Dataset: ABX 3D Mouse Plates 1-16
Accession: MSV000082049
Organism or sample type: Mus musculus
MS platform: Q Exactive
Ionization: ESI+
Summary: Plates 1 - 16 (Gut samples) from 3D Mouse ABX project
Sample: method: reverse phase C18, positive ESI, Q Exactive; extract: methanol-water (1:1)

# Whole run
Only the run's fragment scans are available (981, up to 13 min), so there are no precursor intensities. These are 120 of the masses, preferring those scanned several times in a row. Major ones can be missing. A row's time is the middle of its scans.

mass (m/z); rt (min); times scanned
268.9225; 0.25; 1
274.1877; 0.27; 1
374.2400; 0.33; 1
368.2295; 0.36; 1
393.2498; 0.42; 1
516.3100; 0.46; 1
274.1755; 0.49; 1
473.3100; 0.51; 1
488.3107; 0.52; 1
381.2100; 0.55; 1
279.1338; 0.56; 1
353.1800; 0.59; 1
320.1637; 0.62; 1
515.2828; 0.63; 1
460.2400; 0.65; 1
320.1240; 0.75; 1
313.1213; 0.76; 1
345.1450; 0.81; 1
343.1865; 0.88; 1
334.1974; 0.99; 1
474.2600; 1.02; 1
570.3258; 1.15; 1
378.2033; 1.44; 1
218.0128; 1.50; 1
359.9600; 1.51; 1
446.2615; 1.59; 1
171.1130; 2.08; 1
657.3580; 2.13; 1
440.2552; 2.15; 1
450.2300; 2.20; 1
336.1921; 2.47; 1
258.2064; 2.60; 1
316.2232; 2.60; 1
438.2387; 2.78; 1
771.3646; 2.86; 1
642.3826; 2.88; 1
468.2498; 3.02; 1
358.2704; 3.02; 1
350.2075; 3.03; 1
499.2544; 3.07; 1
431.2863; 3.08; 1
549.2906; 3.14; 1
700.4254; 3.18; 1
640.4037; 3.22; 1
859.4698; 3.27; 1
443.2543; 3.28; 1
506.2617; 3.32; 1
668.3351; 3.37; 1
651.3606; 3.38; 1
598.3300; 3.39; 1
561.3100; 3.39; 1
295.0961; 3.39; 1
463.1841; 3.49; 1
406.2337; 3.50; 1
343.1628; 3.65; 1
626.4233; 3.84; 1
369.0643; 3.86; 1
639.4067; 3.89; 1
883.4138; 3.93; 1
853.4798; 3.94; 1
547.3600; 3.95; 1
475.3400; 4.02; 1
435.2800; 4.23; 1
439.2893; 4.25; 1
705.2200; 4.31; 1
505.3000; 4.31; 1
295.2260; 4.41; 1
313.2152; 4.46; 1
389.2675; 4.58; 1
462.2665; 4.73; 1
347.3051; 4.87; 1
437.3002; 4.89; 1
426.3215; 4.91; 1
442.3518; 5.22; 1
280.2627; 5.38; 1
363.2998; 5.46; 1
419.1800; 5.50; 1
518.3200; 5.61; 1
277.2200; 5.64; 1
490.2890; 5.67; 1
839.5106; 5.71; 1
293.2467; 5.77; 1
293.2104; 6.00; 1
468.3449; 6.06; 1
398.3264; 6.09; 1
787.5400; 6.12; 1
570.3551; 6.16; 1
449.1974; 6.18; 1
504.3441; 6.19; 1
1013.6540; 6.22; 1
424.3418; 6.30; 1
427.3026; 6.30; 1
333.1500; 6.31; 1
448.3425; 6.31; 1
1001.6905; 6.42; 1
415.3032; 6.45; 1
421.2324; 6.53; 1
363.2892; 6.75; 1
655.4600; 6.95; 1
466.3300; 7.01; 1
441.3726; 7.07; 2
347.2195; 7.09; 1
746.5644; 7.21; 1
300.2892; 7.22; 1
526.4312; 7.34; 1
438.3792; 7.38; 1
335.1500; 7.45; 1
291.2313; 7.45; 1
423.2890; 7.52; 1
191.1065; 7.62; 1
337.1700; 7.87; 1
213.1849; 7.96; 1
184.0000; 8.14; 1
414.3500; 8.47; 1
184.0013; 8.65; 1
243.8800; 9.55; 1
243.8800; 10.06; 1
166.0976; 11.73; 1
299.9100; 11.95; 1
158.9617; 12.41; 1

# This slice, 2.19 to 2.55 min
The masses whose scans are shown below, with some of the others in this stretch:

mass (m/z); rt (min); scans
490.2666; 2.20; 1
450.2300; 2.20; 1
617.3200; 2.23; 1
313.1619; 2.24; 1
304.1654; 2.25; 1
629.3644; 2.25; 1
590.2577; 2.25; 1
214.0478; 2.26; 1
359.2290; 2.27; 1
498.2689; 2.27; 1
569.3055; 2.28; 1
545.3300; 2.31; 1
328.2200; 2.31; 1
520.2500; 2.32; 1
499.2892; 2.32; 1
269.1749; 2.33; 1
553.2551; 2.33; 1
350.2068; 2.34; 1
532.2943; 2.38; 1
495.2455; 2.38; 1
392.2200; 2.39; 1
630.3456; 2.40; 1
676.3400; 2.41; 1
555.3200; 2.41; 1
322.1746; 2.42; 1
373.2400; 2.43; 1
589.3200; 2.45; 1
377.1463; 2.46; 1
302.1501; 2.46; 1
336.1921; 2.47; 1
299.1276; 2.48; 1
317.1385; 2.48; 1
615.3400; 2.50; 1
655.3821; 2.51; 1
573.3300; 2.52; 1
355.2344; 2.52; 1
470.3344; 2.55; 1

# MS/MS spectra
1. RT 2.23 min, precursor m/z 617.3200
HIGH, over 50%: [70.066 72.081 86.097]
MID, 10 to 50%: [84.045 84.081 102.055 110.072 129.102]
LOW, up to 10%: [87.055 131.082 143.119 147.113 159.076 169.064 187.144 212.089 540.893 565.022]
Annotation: Small ions: 159.076 C6H11N2O3+, 147.113 C6H15N2O2+, 131.082 C5H11N2O2+, 129.102 C6H13N2O+, 102.055 C4H8NO2+, 87.055 C3H7N2O+, 86.097 C5H12N+, 84.081 C5H10N+, 84.045 C4H6NO+, 72.081 C4H10N+, 70.066 C4H8N+. Often a marker: 86.097 (leucine or isoleucine immonium), 84.081 (lysine or pipecolate immonium), 84.045 (glutamate or glutamine fragment); isomers are possible.

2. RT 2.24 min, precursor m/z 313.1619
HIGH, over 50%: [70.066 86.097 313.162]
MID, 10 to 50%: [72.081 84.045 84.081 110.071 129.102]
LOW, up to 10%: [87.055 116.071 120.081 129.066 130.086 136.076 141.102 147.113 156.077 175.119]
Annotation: Small ions: 141.102 C7H13N2O+, 130.086 C6H12NO2+, 120.081 C8H10N+, 110.071 C5H8N3+, 86.097 C5H12N+, 84.081 C5H10N+, 84.045 C4H6NO+, 72.081 C4H10N+, 70.066 C4H8N+. Often a marker: 86.097 (leucine or isoleucine immonium), 84.081 (lysine or pipecolate immonium), 70.066 (proline immonium); isomers are possible. Candidate ion formulas, none certain: C12H21N6O4+ 0.32.

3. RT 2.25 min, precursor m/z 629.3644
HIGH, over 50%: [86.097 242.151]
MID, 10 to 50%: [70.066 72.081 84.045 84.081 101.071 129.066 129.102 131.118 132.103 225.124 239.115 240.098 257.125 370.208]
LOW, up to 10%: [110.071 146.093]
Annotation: Likely formula C27H48N8O9 ([M+H]+, ion C27H49N8O9+). Estimated probability 0.87.
Peak formulas, by exact mass:
  70.066 C4H8N+
  72.081 C4H10N+
  84.045 C4H6NO+
  84.081 C5H10N+
  86.097 C5H12N+
  101.071 C4H9N2O+
  110.071 C5H8N3+
  129.066 C5H9N2O2+
  129.102 C6H13N2O+
  131.118 C6H15N2O+
  132.103 C6H14NO2+
  146.093 C5H12N3O2+
  225.124 C11H17N2O3+
  239.115 C10H15N4O3+
  240.098 C10H14N3O4+
  242.151 C11H20N3O3+

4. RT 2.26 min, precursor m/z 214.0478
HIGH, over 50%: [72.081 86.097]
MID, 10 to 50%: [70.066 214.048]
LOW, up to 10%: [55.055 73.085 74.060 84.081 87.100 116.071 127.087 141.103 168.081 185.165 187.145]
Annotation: Best ion formula, uncertain: C10H9NNaO3+. This spectrum alone may not be enough to confirm it. Much of the strong signal is not assigned to this ion.

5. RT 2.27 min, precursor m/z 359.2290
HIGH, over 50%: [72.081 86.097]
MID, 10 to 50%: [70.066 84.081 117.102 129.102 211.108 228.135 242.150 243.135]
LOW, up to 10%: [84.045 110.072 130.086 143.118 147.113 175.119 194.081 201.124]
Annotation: [M+H]+ of C16H30N4O5; a weak lead is Leu-Gln-Val, CC(C)CC(N)C(=O)NC(CCC(N)=O)C(=O)NC(C(=O)O)C(C)C or something close to it. Estimated probability 0.52.
Peak formulas, by exact mass:
  70.066 C4H8N+
  72.081 C4H10N+
  84.045 C4H6NO+
  84.081 C5H10N+
  86.097 C5H12N+
  110.072 C5H8N3+
  117.102 C5H13N2O+
  129.102 C6H13N2O+
  130.086 C6H12NO2+
  143.118 C7H15N2O+
  147.113 C6H15N2O2+
  175.119 C6H15N4O2+
  194.081 C10H12NO3+
  201.124 C9H17N2O3+
  211.108 C10H15N2O3+
  228.135 C10H18N3O3+
  242.150 C11H20N3O3+
  243.135 C11H19N2O4+
Candidates for C16H30N4O5 [M+H]+, with the chance of each:
  Leu-Gln-Val, CC(C)CC(N)C(=O)NC(CCC(N)=O)C(=O)NC(C(=O)O)C(C)C: 0.07
  Val-Gln-Ile, CCC(C)C(NC(=O)C(CCC(N)=O)NC(=O)C(N)C(C)C)C(=O)O: 0.05
  Val-Gln-Leu, CC(C)CC(NC(=O)C(CCC(N)=O)NC(=O)C(N)C(C)C)C(=O)O: 0.04
  something else: 0.84

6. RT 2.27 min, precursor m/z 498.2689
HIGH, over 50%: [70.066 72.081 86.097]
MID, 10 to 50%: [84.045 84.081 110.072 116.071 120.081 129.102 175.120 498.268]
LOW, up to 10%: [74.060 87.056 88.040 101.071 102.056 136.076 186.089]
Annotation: Best ion formula, uncertain: C21H36N7O7+. This scan alone may not settle the call. Estimated probability 0.83.
Peak formulas, by exact mass:
  70.066 C4H8N+
  72.081 C4H10N+
  74.060 C3H8NO+
  84.045 C4H6NO+
  84.081 C5H10N+
  86.097 C5H12N+
  87.056 C3H7N2O+
  88.040 C3H6NO2+
  101.071 C4H9N2O+
  102.056 C4H8NO2+
  110.072 C5H8N3+
  116.071 C5H10NO2+
  120.081 C8H10N+
  129.102 C6H13N2O+
  136.076 C8H10NO+
  175.120 C6H15N4O2+
  498.268 C21H36N7O7+ (precursor)

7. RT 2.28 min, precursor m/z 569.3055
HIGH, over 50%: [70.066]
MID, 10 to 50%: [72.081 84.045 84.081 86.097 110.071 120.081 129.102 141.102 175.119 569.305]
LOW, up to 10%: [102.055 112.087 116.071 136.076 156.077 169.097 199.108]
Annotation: Likely formula C24H40N8O8 ([M+H]+, ion C24H41N8O8+). Estimated probability 0.84. Likely class: Polypeptides. This scan alone may not settle the call.
Peak formulas, by exact mass:
  70.066 C4H8N+
  72.081 C4H10N+
  84.045 C4H6NO+
  84.081 C5H10N+
  86.097 C5H12N+
  102.055 C4H8NO2+
  110.071 C5H8N3+
  112.087 C5H10N3+
  116.071 C5H10NO2+
  120.081 C8H10N+
  129.102 C6H13N2O+
  136.076 C8H10NO+
  141.102 C7H13N2O+
  156.077 C6H10N3O2+
  169.097 C8H13N2O2+
  175.119 C6H15N4O2+
  199.108 C9H15N2O3+
  569.305 C24H41N8O8+ (precursor)
Candidates for C24H40N8O8 [M+H]+, with the chance of each:
  CC(N)C(=O)N1CCCC1C(=O)N1CCCC1C(=O)NC(CCC(=O)O)C(=O)NC(CCCNC(=N)N)C(=O)O (in silico): 0.14
  something else: 0.86

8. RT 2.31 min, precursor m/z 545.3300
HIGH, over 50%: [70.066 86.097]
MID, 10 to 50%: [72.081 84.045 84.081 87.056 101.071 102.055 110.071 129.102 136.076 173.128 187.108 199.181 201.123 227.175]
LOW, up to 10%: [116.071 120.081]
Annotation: Best ion formula, uncertain: C24H45N6O8+. This ion alone may not settle the call. Estimated probability 0.78.
Peak formulas, by exact mass:
  70.066 C4H8N+
  72.081 C4H10N+
  84.045 C4H6NO+
  84.081 C5H10N+
  86.097 C5H12N+
  87.056 C3H7N2O+
  101.071 C4H9N2O+
  102.055 C4H8NO2+
  110.071 C5H8N3+
  116.071 C5H10NO2+
  120.081 C8H10N+
  129.102 C6H13N2O+
  136.076 C8H10NO+
  173.128 C8H17N2O2+
  187.108 C8H15N2O3+
  199.181 C11H23N2O+
  201.123 C9H17N2O3+
  227.175 C12H23N2O2+

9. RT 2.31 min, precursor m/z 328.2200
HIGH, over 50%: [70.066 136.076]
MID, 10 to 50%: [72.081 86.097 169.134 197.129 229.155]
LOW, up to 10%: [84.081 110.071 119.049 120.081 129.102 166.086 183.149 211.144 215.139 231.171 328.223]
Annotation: Likely formula C16H29N3O4 ([M+H]+, ion C16H30N3O4+). Estimated probability 0.72.
Peak formulas, by exact mass:
  70.066 C4H8N+
  72.081 C4H10N+
  84.081 C5H10N+
  86.097 C5H12N+
  110.071 C5H8N3+
  119.049 C8H7O+
  120.081 C8H10N+
  129.102 C6H13N2O+
  136.076 C8H10NO+
  166.086 C9H12NO2+
  169.134 C9H17N2O+
  183.149 C10H19N2O+
  197.129 C10H17N2O2+
  211.144 C11H19N2O2+
  215.139 C10H19N2O3+
  229.155 C11H21N2O3+ (loss of C5H9NO)
  231.171 C11H23N2O3+ (loss of C5H7NO)
  328.223 C16H30N3O4+ (precursor)
Candidates for C16H29N3O4 [M+H]+, with the chance of each:
  CCC(C)C(NC(=O)C1CCCN1C(=O)C(N)C(C)C)C(=O)O: 0.05
  Diprotin B, CC(C)CC(NC(=O)C1CCCN1C(=O)C(N)C(C)C)C(=O)O: 0.05
  Ile-Pro-Val, CCC(C)C(N)C(=O)N1CCCC1C(=O)NC(C(=O)O)C(C)C: 0.05
  something else: 0.85

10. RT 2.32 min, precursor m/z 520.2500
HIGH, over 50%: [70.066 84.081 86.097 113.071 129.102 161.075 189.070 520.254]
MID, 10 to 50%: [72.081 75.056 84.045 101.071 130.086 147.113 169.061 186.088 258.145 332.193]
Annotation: Candidate ion formulas, none certain: C22H38N3O11+ 0.55. The first would be C22H37N3O11 as [M+H]+. Under C22H38N3O11+: peaks explained: 258.145 C11H20N3O4+, 189.070 C15H9+, 186.088 C7H12N3O3+, 169.061 C7H9N2O3+, 147.113 C6H15N2O2+, 130.086 C6H12NO2+, 129.102 C6H13N2O+, 113.071 C5H9N2O+, 101.071 C4H9N2O+, 86.097 C5H12N+, 84.081 C5H10N+, 84.045 C4H6NO+, 75.056 C2H7N2O+, 72.081 C4H10N+, 70.066 C4H8N+.

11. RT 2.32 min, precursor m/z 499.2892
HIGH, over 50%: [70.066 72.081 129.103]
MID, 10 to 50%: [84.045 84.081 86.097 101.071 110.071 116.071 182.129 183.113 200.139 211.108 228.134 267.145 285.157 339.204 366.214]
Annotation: Likely formula C22H38N6O7 ([M+H]+, ion C22H39N6O7+). Estimated probability 0.84.
Peak formulas, by exact mass:
  70.066 C4H8N+
  72.081 C4H10N+
  84.045 C4H6NO+
  84.081 C5H10N+
  86.097 C5H12N+
  101.071 C4H9N2O+
  110.071 C5H8N3+
  116.071 C5H10NO2+
  129.103 C6H13N2O+
  182.129 C9H16N3O+
  183.113 C9H15N2O2+
  200.139 C9H18N3O2+
  211.108 C10H15N2O3+
  228.134 C10H18N3O3+
  285.157 C12H21N4O4+
  366.214 C17H28N5O4+
Candidates for C22H38N6O7 [M+H]+, with the chance of each:
  CC(C)C(NC(=O)C(N)CCC(N)=O)C(=O)NCC(=O)NC(C(=O)N1CCCC1C(=O)O)C(C)C (in silico): 0.12
  something else: 0.88

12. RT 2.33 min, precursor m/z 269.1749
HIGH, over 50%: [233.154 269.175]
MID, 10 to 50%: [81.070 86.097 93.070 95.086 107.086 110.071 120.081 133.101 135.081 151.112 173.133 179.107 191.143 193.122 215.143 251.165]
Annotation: Precursor loses H2O to 251.165, 2 H2O to 233.154, 3 H2O to 215.143. Small ions: 151.112 C10H15O+, 135.081 C9H11O+, 133.101 C10H13+, 120.081 C8H10N+, 110.071 C5H8N3+, 107.086 C8H11+, 95.086 C7H11+, 93.070 C7H9+, 86.097 C5H12N+, 81.070 C6H9+. Often a marker: 120.081 (phenylalanine immonium), 110.071 (histidine immonium), 86.097 (leucine or isoleucine immonium); isomers are possible.

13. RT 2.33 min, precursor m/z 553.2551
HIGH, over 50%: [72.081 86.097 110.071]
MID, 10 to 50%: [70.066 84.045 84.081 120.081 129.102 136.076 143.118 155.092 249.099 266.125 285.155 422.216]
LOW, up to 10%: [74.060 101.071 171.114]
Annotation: Likely formula C23H38N8O7S ([M+H-H2O]+, ion C23H37N8O6S+). This scan alone may not settle the call. Estimated probability 0.76.
Peak formulas, by exact mass:
  70.066 C4H8N+
  72.081 C4H10N+
  74.060 C3H8NO+
  84.045 C4H6NO+
  84.081 C5H10N+
  86.097 C5H12N+
  101.071 C4H9N2O+
  110.071 C5H8N3+
  120.081 C8H10N+
  129.102 C6H13N2O+
  136.076 C8H10NO+
  143.118 C7H15N2O+
  155.092 C6H11N4O+
  171.114 C8H15N2O2+
  249.099 C11H13N4O3+
  266.125 C11H16N5O3+
  422.216 C18H28N7O5+
Candidates for C23H38N8O7S [M+H-H2O]+, with the chance of each:
  CSCCC(NC(=O)C(Cc1cnc[nH]1)NC(=O)C(CCC(N)=O)NC(=O)CNC(=O)C(N)C(C)C)C(=O)O (in silico): 0.06
  CSCCC(NC(=O)C(NC(=O)CNC(=O)C(CCC(N)=O)NC(=O)C(N)Cc1cnc[nH]1)C(C)C)C(=O)O: 0.05
  something else: 0.89

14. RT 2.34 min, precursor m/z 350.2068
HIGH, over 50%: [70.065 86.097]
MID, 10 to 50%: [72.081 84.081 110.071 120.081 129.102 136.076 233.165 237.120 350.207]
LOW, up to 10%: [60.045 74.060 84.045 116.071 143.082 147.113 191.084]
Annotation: [M+H]+ of C18H27N3O4; a weak lead is Phe-Ile-Ala, CCC(C)C(NC(=O)C(N)Cc1ccccc1)C(=O)NC(C)C(=O)O or something close to it. Estimated probability 0.51. Likely class: Polypeptides. This scan alone may not settle the call.
Peak formulas, by exact mass:
  60.045 C2H6NO+
  70.065 C4H8N+
  72.081 C4H10N+
  74.060 C3H8NO+
  84.045 C4H6NO+
  84.081 C5H10N+
  86.097 C5H12N+
  110.071 C5H8N3+
  116.071 C5H10NO2+
  120.081 C8H10N+
  129.102 C6H13N2O+
  136.076 C8H10NO+
  143.082 C6H11N2O2+
  147.113 C6H15N2O2+
  233.165 C14H21N2O+
  350.207 C18H28N3O4+ (precursor)
Candidates for C18H27N3O4 [M+H]+, with the chance of each:
  Phe-Ile-Ala, CCC(C)C(NC(=O)C(N)Cc1ccccc1)C(=O)NC(C)C(=O)O: 0.06
  Leu-Phe-Ala, CC(C)CC(N)C(=O)NC(Cc1ccccc1)C(=O)NC(C)C(=O)O: 0.05
  Ile-Phe-Ala, CCC(C)C(N)C(=O)NC(Cc1ccccc1)C(=O)NC(C)C(=O)O: 0.04
  Phe-Ala-Ile, CCC(C)C(NC(=O)C(C)NC(=O)C(N)Cc1ccccc1)C(=O)O: 0.03
  something else: 0.82

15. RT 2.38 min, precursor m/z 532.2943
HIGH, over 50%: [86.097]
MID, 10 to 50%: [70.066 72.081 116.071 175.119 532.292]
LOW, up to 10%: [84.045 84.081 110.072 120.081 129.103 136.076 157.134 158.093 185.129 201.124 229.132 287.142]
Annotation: Best ion formula, uncertain: C23H42N5O9+. This scan alone may not settle the call. Estimated probability 0.54.
Peak formulas, by exact mass:
  70.066 C4H8N+
  72.081 C4H10N+
  84.045 C4H6NO+
  84.081 C5H10N+
  86.097 C5H12N+
  110.072 C5H8N3+
  116.071 C5H10NO2+
  120.081 C8H10N+
  129.103 C6H13N2O+
  136.076 C8H10NO+
  157.134 C8H17N2O+
  158.093 C6H12N3O2+
  175.119 C6H15N4O2+
  185.129 C9H17N2O2+
  201.124 C9H17N2O3+

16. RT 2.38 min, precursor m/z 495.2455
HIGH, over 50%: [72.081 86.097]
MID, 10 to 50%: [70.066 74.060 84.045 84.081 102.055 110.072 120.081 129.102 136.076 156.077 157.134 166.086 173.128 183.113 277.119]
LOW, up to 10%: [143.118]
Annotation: Likely formula C23H34N4O8 ([M+H]+, ion C23H35N4O8+). Estimated probability 0.79.
Peak formulas, by exact mass:
  70.066 C4H8N+
  72.081 C4H10N+
  74.060 C3H8NO+
  84.045 C4H6NO+
  84.081 C5H10N+
  86.097 C5H12N+
  102.055 C4H8NO2+
  110.072 C5H8N3+
  120.081 C8H10N+
  129.102 C6H13N2O+
  136.076 C8H10NO+
  143.118 C7H15N2O+
  156.077 C6H10N3O2+
  157.134 C8H17N2O+
  166.086 C9H12NO2+
  173.128 C8H17N2O2+
  183.113 C9H15N2O2+
  277.119 C14H17N2O4+
Candidates for C23H34N4O8 [M+H]+, with the chance of each:
  CC(C)C(N)C(=O)NC(C(=O)NC(CCC(=O)O)C(=O)NC(Cc1ccccc1)C(=O)O)C(C)O (in silico): 0.10
  something else: 0.90

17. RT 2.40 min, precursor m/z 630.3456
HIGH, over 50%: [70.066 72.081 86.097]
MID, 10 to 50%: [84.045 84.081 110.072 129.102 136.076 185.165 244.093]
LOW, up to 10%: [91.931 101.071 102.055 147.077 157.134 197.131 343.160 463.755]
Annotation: Small ions: 157.134 C8H17N2O+, 147.077 C5H11N2O3+, 136.076 C8H10NO+, 129.102 C6H13N2O+, 102.055 C4H8NO2+, 101.071 C4H9N2O+, 86.097 C5H12N+, 84.081 C5H10N+, 84.045 C4H6NO+, 72.081 C4H10N+, 70.066 C4H8N+. Often a marker: 86.097 (leucine or isoleucine immonium), 84.081 (lysine or pipecolate immonium), 84.045 (glutamate or glutamine fragment); isomers are possible.

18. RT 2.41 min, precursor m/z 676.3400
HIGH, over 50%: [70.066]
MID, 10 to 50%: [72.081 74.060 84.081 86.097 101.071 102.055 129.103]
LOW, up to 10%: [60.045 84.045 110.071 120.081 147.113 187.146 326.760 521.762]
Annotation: Small ions: 147.113 C6H15N2O2+, 129.103 C6H13N2O+, 120.081 C8H10N+, 110.071 C5H8N3+, 102.055 C4H8NO2+, 101.071 C4H9N2O+, 86.097 C5H12N+, 84.081 C5H10N+, 84.045 C4H6NO+, 74.060 C3H8NO+, 72.081 C4H10N+, 70.066 C4H8N+, 60.045 C2H6NO+. Often a marker: 86.097 (leucine or isoleucine immonium), 84.081 (lysine or pipecolate immonium), 70.066 (proline immonium); isomers are possible. Candidate ion formulas, none certain: C29H50N5O13+ 0.10.

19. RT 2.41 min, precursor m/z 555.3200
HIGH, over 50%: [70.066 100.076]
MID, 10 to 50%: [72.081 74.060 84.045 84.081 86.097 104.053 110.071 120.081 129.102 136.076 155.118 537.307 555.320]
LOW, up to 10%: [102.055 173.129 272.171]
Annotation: Small ions: 173.129 C8H17N2O2+, 136.076 C8H10NO+, 129.102 C6H13N2O+, 120.081 C8H10N+, 110.071 C5H8N3+, 102.055 C4H8NO2+, 100.076 C5H10NO+, 86.097 C5H12N+, 84.081 C5H10N+, 84.045 C4H6NO+, 74.060 C3H8NO+, 72.081 C4H10N+, 70.066 C4H8N+. Often a marker: 136.076 (tyrosine immonium), 120.081 (phenylalanine immonium), 110.071 (histidine immonium); isomers are possible.

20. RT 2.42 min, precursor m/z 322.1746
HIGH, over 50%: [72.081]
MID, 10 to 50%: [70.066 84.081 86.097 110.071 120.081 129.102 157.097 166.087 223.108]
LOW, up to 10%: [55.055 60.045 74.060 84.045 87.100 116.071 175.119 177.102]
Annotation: [M+H]+ of C16H23N3O4; a weak lead is Val-Gly-Phe, CC(C)C(N)C(=O)NCC(=O)NC(Cc1ccccc1)C(=O)O or something close to it. Estimated probability 0.64.
Peak formulas, by exact mass:
  55.055 C4H7+
  60.045 C2H6NO+
  70.066 C4H8N+
  72.081 C4H10N+
  84.045 C4H6NO+
  84.081 C5H10N+
  86.097 C5H12N+
  110.071 C5H8N3+
  116.071 C5H10NO2+
  120.081 C8H10N+
  129.102 C6H13N2O+
  157.097 C7H13N2O2+
  166.087 C9H12NO2+
  177.102 C10H13N2O+
  223.108 C11H15N2O3+ (loss of C5H9NO)

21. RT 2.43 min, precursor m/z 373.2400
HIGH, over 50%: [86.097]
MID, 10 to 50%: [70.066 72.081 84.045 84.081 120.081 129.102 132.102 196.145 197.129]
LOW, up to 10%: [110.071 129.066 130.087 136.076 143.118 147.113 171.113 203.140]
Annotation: Small ions: 171.113 C8H15N2O2+, 147.113 C6H15N2O2+, 143.118 C7H15N2O+, 136.076 C8H10NO+, 132.102 C6H14NO2+, 130.087 C6H12NO2+, 129.102 C6H13N2O+, 129.066 C5H9N2O2+, 120.081 C8H10N+, 110.071 C5H8N3+, 86.097 C5H12N+, 84.081 C5H10N+, 84.045 C4H6NO+, 72.081 C4H10N+, 70.066 C4H8N+. Often a marker: 86.097 (leucine or isoleucine immonium), 84.081 (lysine or pipecolate immonium), 70.066 (proline immonium); isomers are possible.

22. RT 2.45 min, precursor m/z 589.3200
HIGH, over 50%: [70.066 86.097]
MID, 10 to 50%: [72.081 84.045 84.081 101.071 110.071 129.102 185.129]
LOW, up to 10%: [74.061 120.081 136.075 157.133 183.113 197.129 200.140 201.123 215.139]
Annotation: Best ion formula, uncertain: C25H45N6O10+. This ion alone may not settle the call. Estimated probability 0.51.
Peak formulas, by exact mass:
  70.066 C4H8N+
  72.081 C4H10N+
  74.061 C3H8NO+
  84.045 C4H6NO+
  84.081 C5H10N+
  86.097 C5H12N+
  101.071 C4H9N2O+
  110.071 C5H8N3+
  120.081 C8H10N+
  129.102 C6H13N2O+
  136.075 C8H10NO+
  157.133 C8H17N2O+
  183.113 C9H15N2O2+
  185.129 C9H17N2O2+
  197.129 C10H17N2O2+
  200.140 C9H18N3O2+
  201.123 C9H17N2O3+
  215.139 C10H19N2O3+

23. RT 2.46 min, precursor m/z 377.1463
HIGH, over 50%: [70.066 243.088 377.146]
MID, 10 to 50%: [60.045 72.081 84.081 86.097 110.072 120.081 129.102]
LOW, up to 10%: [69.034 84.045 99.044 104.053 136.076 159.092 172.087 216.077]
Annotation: [M+H]+ of C17H20N4O6, probably Riboflavin, Cc1cc2nc3c(=O)[nH]c(=O)nc-3n(CC(O)C(O)C(O)CO)c2cc1C. Estimated probability 0.87.
Peak formulas, by exact mass:
  60.045 C2H6NO+
  69.034 C4H5O+
  70.066 C4H8N+
  72.081 C4H10N+
  84.045 C4H6NO+
  84.081 C5H10N+
  86.097 C5H12N+
  99.044 C5H7O2+
  110.072 C5H8N3+
  120.081 C8H10N+
  129.102 C6H13N2O+
  136.076 C8H10NO+
  159.092 C10H11N2+
  172.087 C10H10N3+
  216.077 C11H10N3O2+
  243.088 C12H11N4O2+ (*n1c2nc(=O)[nH]c(=O)c-2nc2cc(C)c(C)cc21)
  377.146 C17H21N4O6+ (precursor)
Candidates for C17H20N4O6 [M+H]+, with the chance of each:
  Riboflavin, Cc1cc2nc3c(=O)[nH]c(=O)nc-3n(CC(O)C(O)C(O)CO)c2cc1C: 0.87
  something else: 0.13

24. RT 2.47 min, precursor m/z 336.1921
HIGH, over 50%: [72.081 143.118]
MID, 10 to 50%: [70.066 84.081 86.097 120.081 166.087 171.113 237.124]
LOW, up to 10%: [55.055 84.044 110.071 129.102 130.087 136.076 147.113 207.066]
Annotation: [M+H]+ of C17H25N3O4; a weak lead is Ala-Val-Phe, CC(N)C(=O)NC(C(=O)NC(Cc1ccccc1)C(=O)O)C(C)C or something close to it. Estimated probability 0.53.
Peak formulas, by exact mass:
  70.066 C4H8N+
  72.081 C4H10N+
  84.044 C4H6NO+
  84.081 C5H10N+
  86.097 C5H12N+
  110.071 C5H8N3+
  120.081 C8H10N+
  129.102 C6H13N2O+
  143.118 C7H15N2O+
  166.087 C9H12NO2+
  171.113 C8H15N2O2+
  237.124 C12H17N2O3+ (loss of C5H9NO)
Candidates for C17H25N3O4 [M+H]+, with the chance of each:
  Ala-Val-Phe, CC(N)C(=O)NC(C(=O)NC(Cc1ccccc1)C(=O)O)C(C)C: 0.25
  Val-Ala-Phe, CC(NC(=O)C(N)C(C)C)C(=O)NC(Cc1ccccc1)C(=O)O: 0.07
  something else: 0.68

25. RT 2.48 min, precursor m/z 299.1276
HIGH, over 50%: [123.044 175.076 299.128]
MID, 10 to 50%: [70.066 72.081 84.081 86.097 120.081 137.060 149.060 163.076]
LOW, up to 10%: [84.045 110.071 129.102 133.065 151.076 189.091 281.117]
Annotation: Small ions: 129.102 C6H13N2O+, 123.044 C7H7O2+, 120.081 C8H10N+, 110.071 C5H8N3+, 86.097 C5H12N+, 84.081 C5H10N+, 72.081 C4H10N+, 70.066 C4H8N+. Often a marker: 86.097 (leucine or isoleucine immonium), 70.066 (proline immonium); isomers are possible.

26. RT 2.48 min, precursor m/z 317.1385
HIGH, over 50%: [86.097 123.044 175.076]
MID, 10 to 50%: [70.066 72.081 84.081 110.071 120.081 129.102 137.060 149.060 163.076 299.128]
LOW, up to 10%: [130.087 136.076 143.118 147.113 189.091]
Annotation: Precursor loses H2O to 299.128. Small ions: 147.113 C6H15N2O2+, 143.118 C7H15N2O+, 136.076 C8H10NO+, 130.087 C6H12NO2+, 129.102 C6H13N2O+, 123.044 C7H7O2+, 120.081 C8H10N+, 110.071 C5H8N3+, 86.097 C5H12N+, 84.081 C5H10N+, 72.081 C4H10N+, 70.066 C4H8N+. Often a marker: 120.081 (phenylalanine immonium), 86.097 (leucine or isoleucine immonium), 84.081 (lysine or pipecolate immonium); isomers are possible.

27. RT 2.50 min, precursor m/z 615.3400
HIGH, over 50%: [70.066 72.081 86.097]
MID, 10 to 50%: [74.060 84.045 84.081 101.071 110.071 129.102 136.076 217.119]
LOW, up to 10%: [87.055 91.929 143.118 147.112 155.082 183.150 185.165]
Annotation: Small ions: 155.082 C7H11N2O2+, 147.112 C6H15N2O2+, 143.118 C7H15N2O+, 136.076 C8H10NO+, 129.102 C6H13N2O+, 110.071 C5H8N3+, 101.071 C4H9N2O+, 87.055 C3H7N2O+, 86.097 C5H12N+, 84.081 C5H10N+, 84.045 C4H6NO+, 74.060 C3H8NO+, 72.081 C4H10N+, 70.066 C4H8N+. Often a marker: 136.076 (tyrosine immonium), 110.071 (histidine immonium), 86.097 (leucine or isoleucine immonium); isomers are possible.

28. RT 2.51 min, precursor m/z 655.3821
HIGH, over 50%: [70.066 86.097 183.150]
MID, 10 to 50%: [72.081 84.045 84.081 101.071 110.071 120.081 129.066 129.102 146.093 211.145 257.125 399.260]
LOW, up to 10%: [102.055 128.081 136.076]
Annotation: Small ions: 136.076 C8H10NO+, 129.102 C6H13N2O+, 129.066 C5H9N2O2+, 128.081 C5H10N3O+, 120.081 C8H10N+, 110.071 C5H8N3+, 102.055 C4H8NO2+, 101.071 C4H9N2O+, 86.097 C5H12N+, 84.081 C5H10N+, 84.045 C4H6NO+, 72.081 C4H10N+, 70.066 C4H8N+. Often a marker: 86.097 (leucine or isoleucine immonium), 84.081 (lysine or pipecolate immonium), 84.045 (glutamate or glutamine fragment); isomers are possible.

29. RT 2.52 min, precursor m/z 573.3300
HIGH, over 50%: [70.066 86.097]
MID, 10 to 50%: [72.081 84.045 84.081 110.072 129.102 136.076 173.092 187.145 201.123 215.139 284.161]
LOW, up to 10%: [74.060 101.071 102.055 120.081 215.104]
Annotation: Small ions: 173.092 C7H13N2O3+, 136.076 C8H10NO+, 120.081 C8H10N+, 102.055 C4H8NO2+, 101.071 C4H9N2O+, 86.097 C5H12N+, 84.081 C5H10N+, 84.045 C4H6NO+, 74.060 C3H8NO+, 72.081 C4H10N+, 70.066 C4H8N+. Often a marker: 136.076 (tyrosine immonium), 86.097 (leucine or isoleucine immonium), 84.081 (lysine or pipecolate immonium); isomers are possible.

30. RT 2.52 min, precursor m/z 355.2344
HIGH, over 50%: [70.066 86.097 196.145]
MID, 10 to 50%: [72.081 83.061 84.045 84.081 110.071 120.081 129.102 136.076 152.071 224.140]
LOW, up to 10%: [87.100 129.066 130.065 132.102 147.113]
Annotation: Small ions: 152.071 C8H10NO2+, 136.076 C8H10NO+, 132.102 C6H14NO2+, 130.065 C9H8N+, 129.102 C6H13N2O+, 120.081 C8H10N+, 110.071 C5H8N3+, 86.097 C5H12N+, 84.081 C5H10N+, 84.045 C4H6NO+, 83.061 C4H7N2+, 72.081 C4H10N+, 70.066 C4H8N+. Often a marker: 136.076 (tyrosine immonium), 120.081 (phenylalanine immonium), 110.071 (histidine immonium); isomers are possible. Candidate ion formulas, none certain: C17H31N4O4+ 0.18.

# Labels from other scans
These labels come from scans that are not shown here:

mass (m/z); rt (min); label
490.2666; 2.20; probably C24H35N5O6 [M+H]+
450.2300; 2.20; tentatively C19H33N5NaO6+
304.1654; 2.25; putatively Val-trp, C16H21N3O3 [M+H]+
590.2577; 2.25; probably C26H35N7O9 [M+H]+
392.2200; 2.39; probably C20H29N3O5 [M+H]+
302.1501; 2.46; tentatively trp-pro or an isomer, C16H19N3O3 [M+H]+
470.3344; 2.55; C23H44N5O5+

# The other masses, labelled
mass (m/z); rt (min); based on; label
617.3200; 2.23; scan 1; unknown
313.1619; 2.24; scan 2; unknown
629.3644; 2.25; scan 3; probably C27H48N8O9 [M+H]+
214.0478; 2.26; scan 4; tentatively C10H9NNaO3+ (the spectrum may be mixed)
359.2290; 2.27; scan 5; tentatively Leu-Gln-Val or an isomer, C16H30N4O5 [M+H]+
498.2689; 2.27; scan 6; tentatively C21H36N7O7+
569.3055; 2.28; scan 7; probably C24H40N8O8 [M+H]+
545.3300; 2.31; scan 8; tentatively C24H45N6O8+
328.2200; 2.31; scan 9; probably C16H29N3O4 [M+H]+
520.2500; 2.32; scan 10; unknown
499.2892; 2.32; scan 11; probably C22H38N6O7 [M+H]+
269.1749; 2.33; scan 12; unknown
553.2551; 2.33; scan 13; probably C23H38N8O7S [M+H-H2O]+
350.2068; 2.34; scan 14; tentatively Phe-Ile-Ala or an isomer, C18H27N3O4 [M+H]+
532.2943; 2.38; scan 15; tentatively C23H42N5O9+
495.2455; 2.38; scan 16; probably C23H34N4O8 [M+H]+
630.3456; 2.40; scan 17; unknown
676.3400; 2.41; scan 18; unknown
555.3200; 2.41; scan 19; unknown
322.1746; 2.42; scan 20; tentatively Val-Gly-Phe or an isomer, C16H23N3O4 [M+H]+
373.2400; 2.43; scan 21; unknown
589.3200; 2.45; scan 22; tentatively C25H45N6O10+
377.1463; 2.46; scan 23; likely Riboflavin, C17H20N4O6 [M+H]+
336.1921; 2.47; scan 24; tentatively Ala-Val-Phe or an isomer, C17H25N3O4 [M+H]+
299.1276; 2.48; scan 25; unknown
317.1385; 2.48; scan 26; unknown
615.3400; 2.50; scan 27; unknown
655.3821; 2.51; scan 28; unknown
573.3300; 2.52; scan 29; unknown
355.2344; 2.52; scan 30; unknown